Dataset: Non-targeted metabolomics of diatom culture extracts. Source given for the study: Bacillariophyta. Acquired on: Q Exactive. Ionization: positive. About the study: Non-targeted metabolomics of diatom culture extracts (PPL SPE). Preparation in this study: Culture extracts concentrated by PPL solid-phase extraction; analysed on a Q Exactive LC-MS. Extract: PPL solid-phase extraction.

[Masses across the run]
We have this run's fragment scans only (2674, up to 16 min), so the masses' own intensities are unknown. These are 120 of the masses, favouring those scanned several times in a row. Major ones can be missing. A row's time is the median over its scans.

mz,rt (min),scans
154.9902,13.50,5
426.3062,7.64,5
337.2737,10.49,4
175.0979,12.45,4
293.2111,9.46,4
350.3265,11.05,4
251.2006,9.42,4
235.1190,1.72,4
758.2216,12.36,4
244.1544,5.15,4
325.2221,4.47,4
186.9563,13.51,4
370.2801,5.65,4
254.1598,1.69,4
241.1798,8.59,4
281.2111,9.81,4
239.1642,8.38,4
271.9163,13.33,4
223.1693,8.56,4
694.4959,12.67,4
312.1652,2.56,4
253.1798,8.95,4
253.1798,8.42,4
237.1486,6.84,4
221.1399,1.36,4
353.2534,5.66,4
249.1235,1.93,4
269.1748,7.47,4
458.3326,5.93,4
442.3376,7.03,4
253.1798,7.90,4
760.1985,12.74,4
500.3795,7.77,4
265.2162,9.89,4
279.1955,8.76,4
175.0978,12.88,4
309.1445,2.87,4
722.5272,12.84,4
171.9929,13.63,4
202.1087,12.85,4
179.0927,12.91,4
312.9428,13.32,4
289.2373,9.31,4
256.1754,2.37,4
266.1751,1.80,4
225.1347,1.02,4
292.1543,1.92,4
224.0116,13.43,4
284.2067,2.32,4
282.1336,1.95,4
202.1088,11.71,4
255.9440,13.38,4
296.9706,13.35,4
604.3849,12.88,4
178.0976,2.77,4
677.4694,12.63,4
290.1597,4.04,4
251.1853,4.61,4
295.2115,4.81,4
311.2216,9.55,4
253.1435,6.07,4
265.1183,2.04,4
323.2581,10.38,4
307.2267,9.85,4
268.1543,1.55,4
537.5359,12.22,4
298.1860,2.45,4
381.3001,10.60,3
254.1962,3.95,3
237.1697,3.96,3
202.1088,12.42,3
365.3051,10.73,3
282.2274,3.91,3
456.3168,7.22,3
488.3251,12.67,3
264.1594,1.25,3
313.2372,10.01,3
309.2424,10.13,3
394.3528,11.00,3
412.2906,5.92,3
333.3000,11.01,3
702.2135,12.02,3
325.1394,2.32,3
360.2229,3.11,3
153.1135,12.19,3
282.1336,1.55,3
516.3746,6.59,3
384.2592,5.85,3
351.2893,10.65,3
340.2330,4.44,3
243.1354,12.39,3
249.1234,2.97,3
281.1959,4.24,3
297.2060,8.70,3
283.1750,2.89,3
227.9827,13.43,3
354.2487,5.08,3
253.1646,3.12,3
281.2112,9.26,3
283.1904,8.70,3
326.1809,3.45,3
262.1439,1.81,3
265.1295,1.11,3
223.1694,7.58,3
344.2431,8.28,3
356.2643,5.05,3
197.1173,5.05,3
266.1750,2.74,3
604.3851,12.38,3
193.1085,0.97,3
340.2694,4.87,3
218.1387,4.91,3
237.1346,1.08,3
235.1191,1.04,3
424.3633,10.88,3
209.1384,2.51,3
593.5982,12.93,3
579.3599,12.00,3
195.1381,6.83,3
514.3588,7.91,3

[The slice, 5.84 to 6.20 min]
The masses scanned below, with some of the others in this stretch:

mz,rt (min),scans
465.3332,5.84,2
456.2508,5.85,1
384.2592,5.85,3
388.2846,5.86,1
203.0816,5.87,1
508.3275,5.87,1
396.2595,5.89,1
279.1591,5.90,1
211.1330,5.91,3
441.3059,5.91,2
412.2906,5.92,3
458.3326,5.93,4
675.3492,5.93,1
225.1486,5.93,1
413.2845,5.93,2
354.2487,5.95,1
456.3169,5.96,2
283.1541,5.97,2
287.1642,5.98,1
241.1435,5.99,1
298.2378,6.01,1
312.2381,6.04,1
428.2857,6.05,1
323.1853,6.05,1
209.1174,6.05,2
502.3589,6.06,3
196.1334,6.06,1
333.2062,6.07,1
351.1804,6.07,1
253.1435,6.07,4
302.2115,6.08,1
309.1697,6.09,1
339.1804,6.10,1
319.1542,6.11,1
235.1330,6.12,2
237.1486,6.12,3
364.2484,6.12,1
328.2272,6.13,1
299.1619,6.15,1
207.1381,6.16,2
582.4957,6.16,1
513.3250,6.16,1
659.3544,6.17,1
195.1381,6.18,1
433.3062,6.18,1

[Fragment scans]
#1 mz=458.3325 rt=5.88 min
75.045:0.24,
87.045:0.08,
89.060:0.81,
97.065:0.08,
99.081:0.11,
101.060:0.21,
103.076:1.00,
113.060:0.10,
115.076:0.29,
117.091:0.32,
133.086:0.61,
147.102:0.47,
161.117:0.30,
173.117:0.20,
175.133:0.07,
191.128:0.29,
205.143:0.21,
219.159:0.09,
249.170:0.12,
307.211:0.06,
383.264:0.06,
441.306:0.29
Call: Likely formula C21H44O9 ([M+NH4]+, ion C21H48NO9+). Confidence 0.92.
Assigned peaks: 75.045 C3H7O2+; 87.045 C4H7O2+; 89.060 C4H9O2+; 97.065 C6H9O+; 99.081 C6H11O+; 101.060 C5H9O2+; 103.076 C5H11O2+; 113.060 C6H9O2+; 115.076 C6H11O2+; 117.091 C6H13O2+; 133.086 C6H13O3+; 147.102 C7H15O3+; 161.117 C8H17O3+; 173.117 C9H17O3+; 175.133 C9H19O3+; 191.128 C9H19O4+; 205.143 C10H21O4+; 219.159 C11H23O4+; 249.170 C12H25O5+

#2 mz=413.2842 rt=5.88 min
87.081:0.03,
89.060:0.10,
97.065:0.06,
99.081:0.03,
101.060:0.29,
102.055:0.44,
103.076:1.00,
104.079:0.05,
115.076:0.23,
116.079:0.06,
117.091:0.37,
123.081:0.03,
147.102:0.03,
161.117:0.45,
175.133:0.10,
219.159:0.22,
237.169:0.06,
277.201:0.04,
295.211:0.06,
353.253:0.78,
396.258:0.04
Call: Small ions: 161.117 C8H17O3+, 117.091 C6H13O2+, 115.076 C6H11O2+, 103.076 C5H11O2+, 102.055 C4H8NO2+, 101.060 C5H9O2+, 97.065 C6H9O+, 89.060 C4H9O2+.

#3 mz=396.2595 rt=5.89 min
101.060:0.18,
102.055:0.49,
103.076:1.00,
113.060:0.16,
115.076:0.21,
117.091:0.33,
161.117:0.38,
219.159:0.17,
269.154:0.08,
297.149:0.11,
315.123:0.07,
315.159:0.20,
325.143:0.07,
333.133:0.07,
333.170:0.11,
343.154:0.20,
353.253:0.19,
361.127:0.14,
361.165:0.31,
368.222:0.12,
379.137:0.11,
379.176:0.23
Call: Small ions: 161.117 C8H17O3+, 117.091 C6H13O2+, 115.076 C6H11O2+, 113.060 C6H9O2+, 103.076 C5H11O2+, 102.055 C4H8NO2+, 101.060 C5H9O2+. Ranked ion formulas (unconfirmed): C18H38NO8+, score 0.38.

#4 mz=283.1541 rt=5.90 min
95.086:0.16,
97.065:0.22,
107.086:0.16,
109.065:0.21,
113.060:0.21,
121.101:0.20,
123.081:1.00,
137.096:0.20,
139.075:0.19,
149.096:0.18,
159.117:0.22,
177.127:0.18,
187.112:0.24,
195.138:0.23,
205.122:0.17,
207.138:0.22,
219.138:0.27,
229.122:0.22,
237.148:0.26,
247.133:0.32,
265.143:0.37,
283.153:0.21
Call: Composition C15H23O5+; not identified further. Confidence 1.00.
Assigned peaks: 95.086 C7H11+; 97.065 C6H9O+; 107.086 C8H11+; 109.065 C7H9O+; 113.060 C6H9O2+; 137.096 C9H13O+; 139.075 C8H11O2+; 149.096 C10H13O+; 159.117 C12H15+; 177.127 C12H17O+; 187.112 C13H15O+; 195.138 C12H19O2+ (loss of C3H4O3); 205.122 C13H17O2+ (loss of C2H6O3); 207.138 C13H19O2+ (loss of C2H4O3); 219.138 C14H19O2+ (loss of CH2O2 + H2O); 229.122 C15H17O2+ (loss of 3 H2O); 247.133 C15H19O3+ (loss of 2 H2O); 265.143 C15H21O4+ (loss of H2O); 283.153 C15H23O5+ precursor

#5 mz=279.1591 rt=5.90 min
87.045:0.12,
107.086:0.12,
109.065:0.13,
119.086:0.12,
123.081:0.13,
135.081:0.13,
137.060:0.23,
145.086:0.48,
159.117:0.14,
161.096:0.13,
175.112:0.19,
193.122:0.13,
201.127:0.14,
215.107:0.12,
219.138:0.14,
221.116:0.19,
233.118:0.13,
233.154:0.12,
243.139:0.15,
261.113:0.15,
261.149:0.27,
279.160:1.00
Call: Composition C16H23O4+; not identified further. Confidence 1.00.
Assigned peaks: 87.045 C4H7O2+; 107.086 C8H11+; 109.065 C7H9O+; 119.086 C9H11+; 135.081 C9H11O+; 137.060 C8H9O2+; 145.086 C7H13O3+; 159.117 C12H15+; 161.096 C11H13O+; 175.112 C12H15O+; 193.122 C12H17O2+ (loss of C4H6O2); 201.127 C14H17O+ (loss of C2H6O3); 215.107 C14H15O2+; 219.138 C14H19O2+ (loss of C2H4O2); 233.118 C14H17O3+ (loss of C2H6O); 233.154 C15H21O2+ (loss of CH2O2); 243.139 C16H19O2+ (loss of 2 H2O); 261.149 C16H21O3+ (loss of H2O); 279.160 C16H23O4+ precursor

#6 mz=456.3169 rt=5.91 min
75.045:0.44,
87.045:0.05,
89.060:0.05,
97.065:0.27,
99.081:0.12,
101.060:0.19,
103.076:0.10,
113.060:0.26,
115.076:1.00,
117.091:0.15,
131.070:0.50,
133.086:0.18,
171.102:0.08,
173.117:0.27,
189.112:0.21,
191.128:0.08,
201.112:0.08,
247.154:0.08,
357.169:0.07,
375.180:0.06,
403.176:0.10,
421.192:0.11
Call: Likely formula C21H42O9 ([M+NH4]+, ion C21H46NO9+). Confidence 0.96.
Assigned peaks: 75.045 C3H7O2+; 87.045 C4H7O2+; 89.060 C4H9O2+; 97.065 C6H9O+; 99.081 C6H11O+; 101.060 C5H9O2+; 103.076 C5H11O2+; 113.060 C6H9O2+; 115.076 C6H11O2+; 117.091 C6H13O2+; 131.070 C6H11O3+; 133.086 C6H13O3+; 171.102 C9H15O3+; 173.117 C9H17O3+; 189.112 C9H17O4+; 191.128 C9H19O4+; 201.112 C10H17O4+; 247.154 C12H23O5+

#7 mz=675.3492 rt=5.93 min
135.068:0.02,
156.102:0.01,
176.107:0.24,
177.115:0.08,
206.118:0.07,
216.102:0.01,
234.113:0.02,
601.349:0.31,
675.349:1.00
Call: Ranked ion formulas (unconfirmed): C35H51N2O11+, score 0.23.

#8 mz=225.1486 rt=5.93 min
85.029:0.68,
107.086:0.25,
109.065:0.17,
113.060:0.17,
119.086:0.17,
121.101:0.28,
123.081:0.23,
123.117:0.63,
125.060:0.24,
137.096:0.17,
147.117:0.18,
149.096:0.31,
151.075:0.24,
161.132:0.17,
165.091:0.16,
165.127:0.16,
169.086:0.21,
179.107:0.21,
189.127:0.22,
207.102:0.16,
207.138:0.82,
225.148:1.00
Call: Likely formula C13H20O3 ([M+H]+, ion C13H21O3+). Confidence 0.93.
Assigned peaks: 85.029 C4H5O2+; 107.086 C8H11+; 109.065 C7H9O+; 113.060 C6H9O2+; 119.086 C9H11+; 123.117 C9H15+; 125.060 C7H9O2+; 137.096 C9H13O+ (loss of C4H8O2); 147.117 C11H15+ (loss of C2H6O3); 149.096 C10H13O+ (loss of C3H8O2); 151.075 C9H11O2+ (loss of C4H10O); 161.132 C12H17+ (loss of CH2O2 + H2O); 165.091 C10H13O2+ (loss of C3H8O); 165.127 C11H17O+ (loss of C2H4O2); 169.086 C9H13O3+ (loss of C4H8); 179.107 C11H15O2+ (loss of C2H6O); 189.127 C13H17O+ (loss of 2 H2O); 207.138 C13H19O2+ (loss of H2O); 225.148 C13H21O3+ precursor

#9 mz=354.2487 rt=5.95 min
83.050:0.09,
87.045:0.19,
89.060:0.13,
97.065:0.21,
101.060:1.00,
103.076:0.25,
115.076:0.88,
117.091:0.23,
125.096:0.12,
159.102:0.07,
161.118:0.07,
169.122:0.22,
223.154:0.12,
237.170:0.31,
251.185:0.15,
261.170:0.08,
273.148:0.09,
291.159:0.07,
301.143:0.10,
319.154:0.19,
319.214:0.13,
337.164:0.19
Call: Likely formula C16H32O7 ([M+NH4]+, ion C16H36NO7+). Confidence 0.91.
Assigned peaks: 83.050 C5H7O+; 87.045 C4H7O2+; 89.060 C4H9O2+; 97.065 C6H9O+; 101.060 C5H9O2+; 103.076 C5H11O2+; 115.076 C6H11O2+; 117.091 C6H13O2+; 125.096 C8H13O+; 159.102 C8H15O3+; 161.118 C8H17O3+; 169.122 C10H17O2+; 223.154 C10H23O5+; 237.170 C11H25O5+; 251.185 C12H27O5+; 261.170 C13H25O5+; 319.214 C16H31O6+ (loss of H2O + NH3)

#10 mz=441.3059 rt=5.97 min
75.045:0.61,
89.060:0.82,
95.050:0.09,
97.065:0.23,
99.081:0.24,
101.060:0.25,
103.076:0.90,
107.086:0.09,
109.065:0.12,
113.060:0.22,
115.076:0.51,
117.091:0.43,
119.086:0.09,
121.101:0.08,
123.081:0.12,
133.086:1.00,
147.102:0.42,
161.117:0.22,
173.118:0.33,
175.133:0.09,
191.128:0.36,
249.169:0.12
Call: Comes out with scan 1, and the two masses fit one molecule, C21H44O9, as [M+NH4]+ there and [M+H]+ here. That would make the ion C21H45O9+.
Assigned peaks: 75.045 C3H7O2+; 89.060 C4H9O2+; 95.050 C6H7O+; 97.065 C6H9O+; 99.081 C6H11O+; 101.060 C5H9O2+; 103.076 C5H11O2+; 107.086 C8H11+; 109.065 C7H9O+; 113.060 C6H9O2+; 115.076 C6H11O2+; 117.091 C6H13O2+; 119.086 C9H11+; 133.086 C6H13O3+; 147.102 C7H15O3+; 161.117 C8H17O3+; 173.118 C9H17O3+; 175.133 C9H19O3+; 191.128 C9H19O4+

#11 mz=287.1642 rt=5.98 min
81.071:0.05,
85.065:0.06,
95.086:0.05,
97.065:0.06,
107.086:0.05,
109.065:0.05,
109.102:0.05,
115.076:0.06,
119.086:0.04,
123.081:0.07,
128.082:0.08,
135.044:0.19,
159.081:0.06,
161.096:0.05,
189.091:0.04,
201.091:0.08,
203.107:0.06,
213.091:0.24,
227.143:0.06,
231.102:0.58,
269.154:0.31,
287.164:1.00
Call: Composition C18H23O3+; not identified further. Confidence 1.00.
Assigned peaks: 81.071 C6H9+; 85.065 C5H9O+; 95.086 C7H11+; 97.065 C6H9O+; 107.086 C8H11+; 109.065 C7H9O+; 109.102 C8H13+; 115.076 C6H11O2+; 119.086 C9H11+; 135.044 C8H7O2+; 159.081 C11H11O+; 161.096 C11H13O+; 189.091 C12H13O2+ (loss of C6H10O); 201.091 C13H13O2+ (loss of C5H10O); 203.107 C13H15O2+ (loss of C5H8O); 213.091 C14H13O2+ (loss of C4H10O); 227.143 C16H19O+ (loss of C2H4O2); 231.102 C14H15O3+ (loss of C4H8); 269.154 C18H21O2+ (loss of H2O); 287.164 C18H23O3+ precursor

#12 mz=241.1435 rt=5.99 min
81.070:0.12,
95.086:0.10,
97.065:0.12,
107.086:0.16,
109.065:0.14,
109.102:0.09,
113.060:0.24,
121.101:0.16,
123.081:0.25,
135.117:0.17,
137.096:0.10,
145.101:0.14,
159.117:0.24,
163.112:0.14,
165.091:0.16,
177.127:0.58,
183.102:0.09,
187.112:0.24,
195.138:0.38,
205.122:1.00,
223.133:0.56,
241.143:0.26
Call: Composition C13H21O4+; not identified further. Confidence 1.00.
Assigned peaks: 81.070 C6H9+; 95.086 C7H11+; 97.065 C6H9O+; 107.086 C8H11+; 109.065 C7H9O+; 109.102 C8H13+; 113.060 C6H9O2+; 135.117 C10H15+; 137.096 C9H13O+; 145.101 C11H13+; 159.117 C12H15+; 163.112 C11H15O+ (loss of C2H6O3); 165.091 C10H13O2+ (loss of C3H8O2); 177.127 C12H17O+ (loss of CH2O2 + H2O); 183.102 C10H15O3+ (loss of C3H6O); 187.112 C13H15O+ (loss of 3 H2O); 195.138 C12H19O2+ (loss of CH2O2); 205.122 C13H17O2+ (loss of 2 H2O); 223.133 C13H19O3+ (loss of H2O); 241.143 C13H21O4+ precursor

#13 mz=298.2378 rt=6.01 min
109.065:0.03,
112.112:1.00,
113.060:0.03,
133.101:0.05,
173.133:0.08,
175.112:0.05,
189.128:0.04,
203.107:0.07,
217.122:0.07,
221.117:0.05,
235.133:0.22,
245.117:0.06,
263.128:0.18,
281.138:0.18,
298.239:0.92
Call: Tentative composition C17H32NO3+. Confidence 0.64.
Assigned peaks: 112.112 C7H14N+; 133.101 C10H13+; 298.239 C17H32NO3+ precursor

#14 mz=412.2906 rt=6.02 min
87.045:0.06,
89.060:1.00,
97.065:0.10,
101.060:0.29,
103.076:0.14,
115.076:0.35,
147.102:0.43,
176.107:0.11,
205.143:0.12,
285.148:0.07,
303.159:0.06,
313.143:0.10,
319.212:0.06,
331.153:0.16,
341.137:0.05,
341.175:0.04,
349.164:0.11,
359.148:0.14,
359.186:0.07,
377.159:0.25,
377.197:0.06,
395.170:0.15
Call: Tentative composition C19H42NO8+. Confidence 0.57.
Assigned peaks: 87.045 C4H7O2+; 89.060 C4H9O2+; 97.065 C6H9O+; 101.060 C5H9O2+; 103.076 C5H11O2+; 115.076 C6H11O2+; 147.102 C7H15O3+; 176.107 C11H14NO+; 205.143 C10H21O4+; 319.212 C16H31O6+

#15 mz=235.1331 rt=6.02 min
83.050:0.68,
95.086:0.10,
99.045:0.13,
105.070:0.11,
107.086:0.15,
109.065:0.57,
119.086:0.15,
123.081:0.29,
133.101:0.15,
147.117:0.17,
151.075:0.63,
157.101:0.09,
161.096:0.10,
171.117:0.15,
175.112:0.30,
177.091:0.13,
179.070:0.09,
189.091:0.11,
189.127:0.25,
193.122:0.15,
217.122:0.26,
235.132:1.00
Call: Level 3: related to the [M+H]+ ion of 1,2-Dihydro-alpha-santonin, CC1=C2C3OC(=O)C(C)C3CCC2(C)CCC1=O, with -CH2 (-14.0157 Da). So [M+H]+ of C14H18O3. The formula is firmer than the structure.
Assigned peaks: 83.050 C5H7O+; 95.086 C7H11+; 105.070 C8H9+; 107.086 C8H11+; 109.065 C7H9O+; 119.086 C9H11+; 133.101 C10H13+; 147.117 C11H15+ (loss of C3H4O3); 151.075 C9H11O2+ (loss of C5H8O); 157.101 C12H13+ (loss of C2H6O3); 161.096 C11H13O+ (loss of C3H6O2); 171.117 C13H15+ (loss of CH2O2 + H2O); 175.112 C12H15O+ (loss of C2H4O2); 189.127 C13H17O+ (loss of CH2O2); 193.122 C12H17O2+ (loss of C2H2O); 217.122 C14H17O2+ (loss of H2O); 235.132 C14H19O3+ precursor

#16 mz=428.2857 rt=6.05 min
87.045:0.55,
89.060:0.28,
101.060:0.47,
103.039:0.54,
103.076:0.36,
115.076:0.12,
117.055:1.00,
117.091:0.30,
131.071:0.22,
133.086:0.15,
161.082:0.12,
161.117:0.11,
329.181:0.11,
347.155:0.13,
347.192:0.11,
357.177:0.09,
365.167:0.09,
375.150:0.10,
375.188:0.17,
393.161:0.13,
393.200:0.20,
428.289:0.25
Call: Likely formula C19H38O9 ([M+NH4]+, ion C19H42NO9+). Confidence 0.92. Likely class: Carboxylic acids and derivatives.
Assigned peaks: 87.045 C4H7O2+; 89.060 C4H9O2+; 101.060 C5H9O2+; 103.039 C4H7O3+; 103.076 C5H11O2+; 115.076 C6H11O2+; 117.055 C5H9O3+; 117.091 C6H13O2+; 131.071 C6H11O3+; 133.086 C6H13O3+; 161.082 C7H13O4+; 161.117 C8H17O3+; 329.181 C13H29O9+ (loss of C6H13N); 428.289 C19H42NO9+ precursor

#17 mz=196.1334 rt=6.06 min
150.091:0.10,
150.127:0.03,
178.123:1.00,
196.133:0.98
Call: Composition C11H18NO2+; not identified further. Confidence 1.00.
Assigned peaks: 150.091 C9H12NO+ (loss of C2H6O); 178.123 C11H16NO+ (loss of H2O); 196.133 C11H18NO2+ precursor

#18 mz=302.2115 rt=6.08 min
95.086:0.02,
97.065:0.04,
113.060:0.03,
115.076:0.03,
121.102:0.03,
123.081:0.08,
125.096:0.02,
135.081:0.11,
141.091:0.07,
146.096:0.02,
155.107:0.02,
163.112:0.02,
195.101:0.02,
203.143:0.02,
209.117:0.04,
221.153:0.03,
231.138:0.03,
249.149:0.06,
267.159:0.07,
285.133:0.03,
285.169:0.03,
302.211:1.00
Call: Tentative composition C19H28NO2+. Confidence 0.81.
Assigned peaks: 95.086 C7H11+; 97.065 C6H9O+; 113.060 C6H9O2+; 115.076 C6H11O2+; 125.096 C8H13O+; 135.081 C9H11O+; 141.091 C8H13O2+; 146.096 C10H12N+; 155.107 C9H15O2+; 163.112 C11H15O+; 203.143 C14H19O+ (loss of C5H9NO); 221.153 C14H21O2+ (loss of C5H7N); 231.138 C15H19O2+ (loss of C4H9N); 302.211 C19H28NO2+ precursor
Candidates, with the chance of each: CC12CC=C(O)CC1=CCC1C2CCC2(C)C(N)C(=O)CC12 as [M+H]+: 0.10; Androsta-4,6-diene-3,17-dione, CC12CCC3C(C=CC4=CC(=O)CCC43C)C1CCC2=O as [M+NH4]+: 0.05; Androsta-1,4-Dien-3,17-Dione, CC12C=CC(=O)C=C1CCC1C2CCC2(C)C(=O)CCC12 as [M+NH4]+: 0.04; not listed: 0.81

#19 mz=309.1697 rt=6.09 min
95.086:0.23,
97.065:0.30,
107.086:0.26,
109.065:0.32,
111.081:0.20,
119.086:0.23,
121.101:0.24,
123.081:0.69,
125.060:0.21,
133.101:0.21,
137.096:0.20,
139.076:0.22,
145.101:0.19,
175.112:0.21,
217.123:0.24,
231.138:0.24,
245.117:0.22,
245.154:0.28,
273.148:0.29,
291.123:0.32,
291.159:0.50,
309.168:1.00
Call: Precursor loses 2 H2O to 273.148, CH2O2 + H2O to 245.154. Small ions: 145.101 C11H13+, 137.096 C9H13O+, 133.101 C10H13+, 125.060 C7H9O2+, 119.086 C9H11+, 111.081 C7H11O+, 109.065 C7H9O+, 107.086 C8H11+, 97.065 C6H9O+, 95.086 C7H11+.

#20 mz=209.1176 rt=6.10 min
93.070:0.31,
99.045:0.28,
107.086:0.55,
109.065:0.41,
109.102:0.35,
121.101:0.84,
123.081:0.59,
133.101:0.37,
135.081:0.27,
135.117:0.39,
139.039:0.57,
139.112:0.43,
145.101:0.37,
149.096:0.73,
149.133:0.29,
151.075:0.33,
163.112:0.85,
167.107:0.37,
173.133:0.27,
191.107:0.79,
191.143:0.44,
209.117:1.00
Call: Composition C12H17O3+; not identified further. Confidence 1.00.
Assigned peaks: 93.070 C7H9+; 99.045 C5H7O2+; 107.086 C8H11+; 109.065 C7H9O+; 109.102 C8H13+; 133.101 C10H13+ (loss of C2H4O3); 135.081 C9H11O+ (loss of C3H6O2); 135.117 C10H15+ (loss of C2H2O3); 139.039 C7H7O3+ (loss of C5H10); 139.112 C9H15O+ (loss of C3H2O2); 145.101 C11H13+ (loss of CH2O2 + H2O); 149.096 C10H13O+ (loss of C2H4O2); 151.075 C9H11O2+ (loss of C3H6O); 163.112 C11H15O+ (loss of CH2O2); 167.107 C10H15O2+ (loss of C2H2O); 191.107 C12H15O2+ (loss of H2O); 209.117 C12H17O3+ precursor

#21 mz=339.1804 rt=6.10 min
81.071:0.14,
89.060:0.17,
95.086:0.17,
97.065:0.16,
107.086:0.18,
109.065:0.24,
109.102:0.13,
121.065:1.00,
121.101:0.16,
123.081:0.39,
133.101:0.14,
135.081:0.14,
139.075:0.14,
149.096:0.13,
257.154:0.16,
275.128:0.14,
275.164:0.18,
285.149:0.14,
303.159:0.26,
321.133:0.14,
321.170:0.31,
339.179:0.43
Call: Likely formula C18H26O6 ([M+H]+, ion C18H27O6+). Confidence 0.92.
Assigned peaks: 81.071 C6H9+; 89.060 C4H9O2+; 95.086 C7H11+; 97.065 C6H9O+; 107.086 C8H11+; 109.065 C7H9O+; 109.102 C8H13+; 121.065 C8H9O+; 133.101 C10H13+; 135.081 C9H11O+; 139.075 C8H11O2+; 149.096 C10H13O+; 257.154 C17H21O2+; 275.128 C16H19O4+; 275.164 C17H23O3+ (loss of CH2O2 + H2O); 285.149 C18H21O3+ (loss of 3 H2O); 303.159 C18H23O4+ (loss of 2 H2O); 321.170 C18H25O5+ (loss of H2O); 339.179 C18H27O6+ precursor

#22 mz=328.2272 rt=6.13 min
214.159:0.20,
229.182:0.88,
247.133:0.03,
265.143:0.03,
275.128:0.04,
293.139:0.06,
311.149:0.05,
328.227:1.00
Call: Tentative composition C21H30NO2+. Confidence 0.80.
Assigned peaks: 214.159 C15H20N+; 229.182 C16H23N+•; 328.227 C21H30NO2+ precursor

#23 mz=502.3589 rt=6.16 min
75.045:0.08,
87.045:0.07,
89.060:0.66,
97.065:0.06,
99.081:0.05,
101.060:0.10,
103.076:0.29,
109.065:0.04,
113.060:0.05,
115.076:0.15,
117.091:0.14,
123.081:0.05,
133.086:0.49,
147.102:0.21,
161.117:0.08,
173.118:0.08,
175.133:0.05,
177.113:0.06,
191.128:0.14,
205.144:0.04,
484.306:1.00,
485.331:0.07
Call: Likely formula C23H48O10 ([M+NH4]+, ion C23H52NO10+). Confidence 0.92. Likely class: Organooxygen compounds.
Assigned peaks: 75.045 C3H7O2+; 87.045 C4H7O2+; 89.060 C4H9O2+; 97.065 C6H9O+; 99.081 C6H11O+; 101.060 C5H9O2+; 103.076 C5H11O2+; 109.065 C7H9O+; 113.060 C6H9O2+; 115.076 C6H11O2+; 117.091 C6H13O2+; 133.086 C6H13O3+; 147.102 C7H15O3+; 161.117 C8H17O3+; 173.118 C9H17O3+; 175.133 C9H19O3+; 177.113 C8H17O4+; 191.128 C9H19O4+; 205.144 C10H21O4+

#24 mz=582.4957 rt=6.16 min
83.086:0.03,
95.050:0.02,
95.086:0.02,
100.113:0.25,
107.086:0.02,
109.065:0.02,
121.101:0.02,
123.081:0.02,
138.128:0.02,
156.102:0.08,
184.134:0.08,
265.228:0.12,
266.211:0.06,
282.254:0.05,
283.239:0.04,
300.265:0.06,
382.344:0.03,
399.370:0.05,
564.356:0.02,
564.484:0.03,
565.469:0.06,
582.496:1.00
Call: Tentative composition C32H64N5O4+. Confidence 0.56.
Assigned peaks: 83.086 C6H11+; 95.050 C6H7O+; 95.086 C7H11+; 100.113 C6H14N+; 107.086 C8H11+; 109.065 C7H9O+; 138.128 C9H16N+; 156.102 C8H14NO2+; 184.134 C10H18NO2+; 265.228 C16H29N2O+; 282.254 C16H32N3O+; 283.239 C16H31N2O2+; 300.265 C16H34N3O2+; 382.344 C22H44N3O2+; 399.370 C22H47N4O2+; 565.469 C32H61N4O4+ (loss of NH3); 582.496 C32H64N5O4+ precursor

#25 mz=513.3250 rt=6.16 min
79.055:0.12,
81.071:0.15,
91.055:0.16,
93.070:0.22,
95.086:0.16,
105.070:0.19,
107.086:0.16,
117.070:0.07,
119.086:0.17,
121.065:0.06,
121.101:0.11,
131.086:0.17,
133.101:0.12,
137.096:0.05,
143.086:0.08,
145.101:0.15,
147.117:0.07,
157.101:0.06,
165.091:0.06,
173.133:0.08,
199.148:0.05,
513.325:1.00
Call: Ranked ion formulas (unconfirmed): C28H49O6S+, score 0.76. The first would be C28H48O6S as [M+H]+. Assuming C28H49O6S+: fragments: 199.148 C15H19+, 173.133 C13H17+, 165.091 C10H13O2+, 157.101 C12H13+, 147.117 C11H15+, 145.101 C11H13+, 143.086 C11H11+, 137.096 C9H13O+, 133.101 C10H13+, 131.086 C10H11+, 121.065 C8H9O+, 119.086 C9H11+, 117.070 C9H9+, 107.086 C8H11+, 105.070 C8H9+, 95.086 C7H11+, 93.070 C7H9+, 91.055 C7H7+, 81.071 C6H9+, 79.055 C6H7+.

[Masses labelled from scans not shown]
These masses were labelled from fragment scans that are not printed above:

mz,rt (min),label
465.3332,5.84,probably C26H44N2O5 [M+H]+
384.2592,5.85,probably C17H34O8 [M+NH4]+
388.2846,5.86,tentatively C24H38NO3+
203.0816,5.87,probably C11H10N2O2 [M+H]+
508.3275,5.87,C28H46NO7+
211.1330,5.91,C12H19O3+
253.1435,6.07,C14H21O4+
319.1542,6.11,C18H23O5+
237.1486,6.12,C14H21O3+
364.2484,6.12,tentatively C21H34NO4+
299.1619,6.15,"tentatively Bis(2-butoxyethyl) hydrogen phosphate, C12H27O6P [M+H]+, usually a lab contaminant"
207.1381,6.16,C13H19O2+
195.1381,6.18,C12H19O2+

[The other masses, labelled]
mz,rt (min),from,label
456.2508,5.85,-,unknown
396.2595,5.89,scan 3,unknown
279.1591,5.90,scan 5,C16H23O4+
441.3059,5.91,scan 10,"probably C21H44O9 [M+H]+, in a PEG-type series, so probably a contaminant"
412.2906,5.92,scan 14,tentatively C19H42NO8+
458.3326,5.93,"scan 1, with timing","probably [M+NH4]+ of the molecule that gives 441.3059 (C21H44O9), in a PEG-type series, so probably a contaminant"
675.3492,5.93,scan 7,unknown
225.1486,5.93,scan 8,probably C13H20O3 [M+H]+
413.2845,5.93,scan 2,unknown
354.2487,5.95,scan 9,probably C16H32O7 [M+NH4]+
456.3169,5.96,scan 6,probably C21H42O9 [M+NH4]+
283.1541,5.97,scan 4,C15H23O5+
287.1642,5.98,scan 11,C18H23O3+
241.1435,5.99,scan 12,C13H21O4+
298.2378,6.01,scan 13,tentatively C17H32NO3+
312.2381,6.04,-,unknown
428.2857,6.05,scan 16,probably C19H38O9 [M+NH4]+
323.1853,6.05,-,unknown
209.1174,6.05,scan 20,C12H17O3+
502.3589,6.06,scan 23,"probably C23H48O10 [M+NH4]+, in a PEG-type series, so probably a contaminant"
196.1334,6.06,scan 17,C11H18NO2+
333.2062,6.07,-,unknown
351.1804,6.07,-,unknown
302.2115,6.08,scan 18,tentatively C19H28NO2+
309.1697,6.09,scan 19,unknown
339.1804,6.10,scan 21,probably C18H26O6 [M+H]+
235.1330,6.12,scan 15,probably C14H18O3 [M+H]+
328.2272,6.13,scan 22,tentatively C21H30NO2+
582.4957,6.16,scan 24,tentatively C32H64N5O4+
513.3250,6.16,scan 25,unknown
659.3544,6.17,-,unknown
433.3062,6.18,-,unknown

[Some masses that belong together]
- At 5.91 min, 2 masses probably come from one molecule, C21H44O9, in a PEG-type series, so probably a contaminant: 441.3059 [M+H]+ and 458.3326 [M+NH4]+.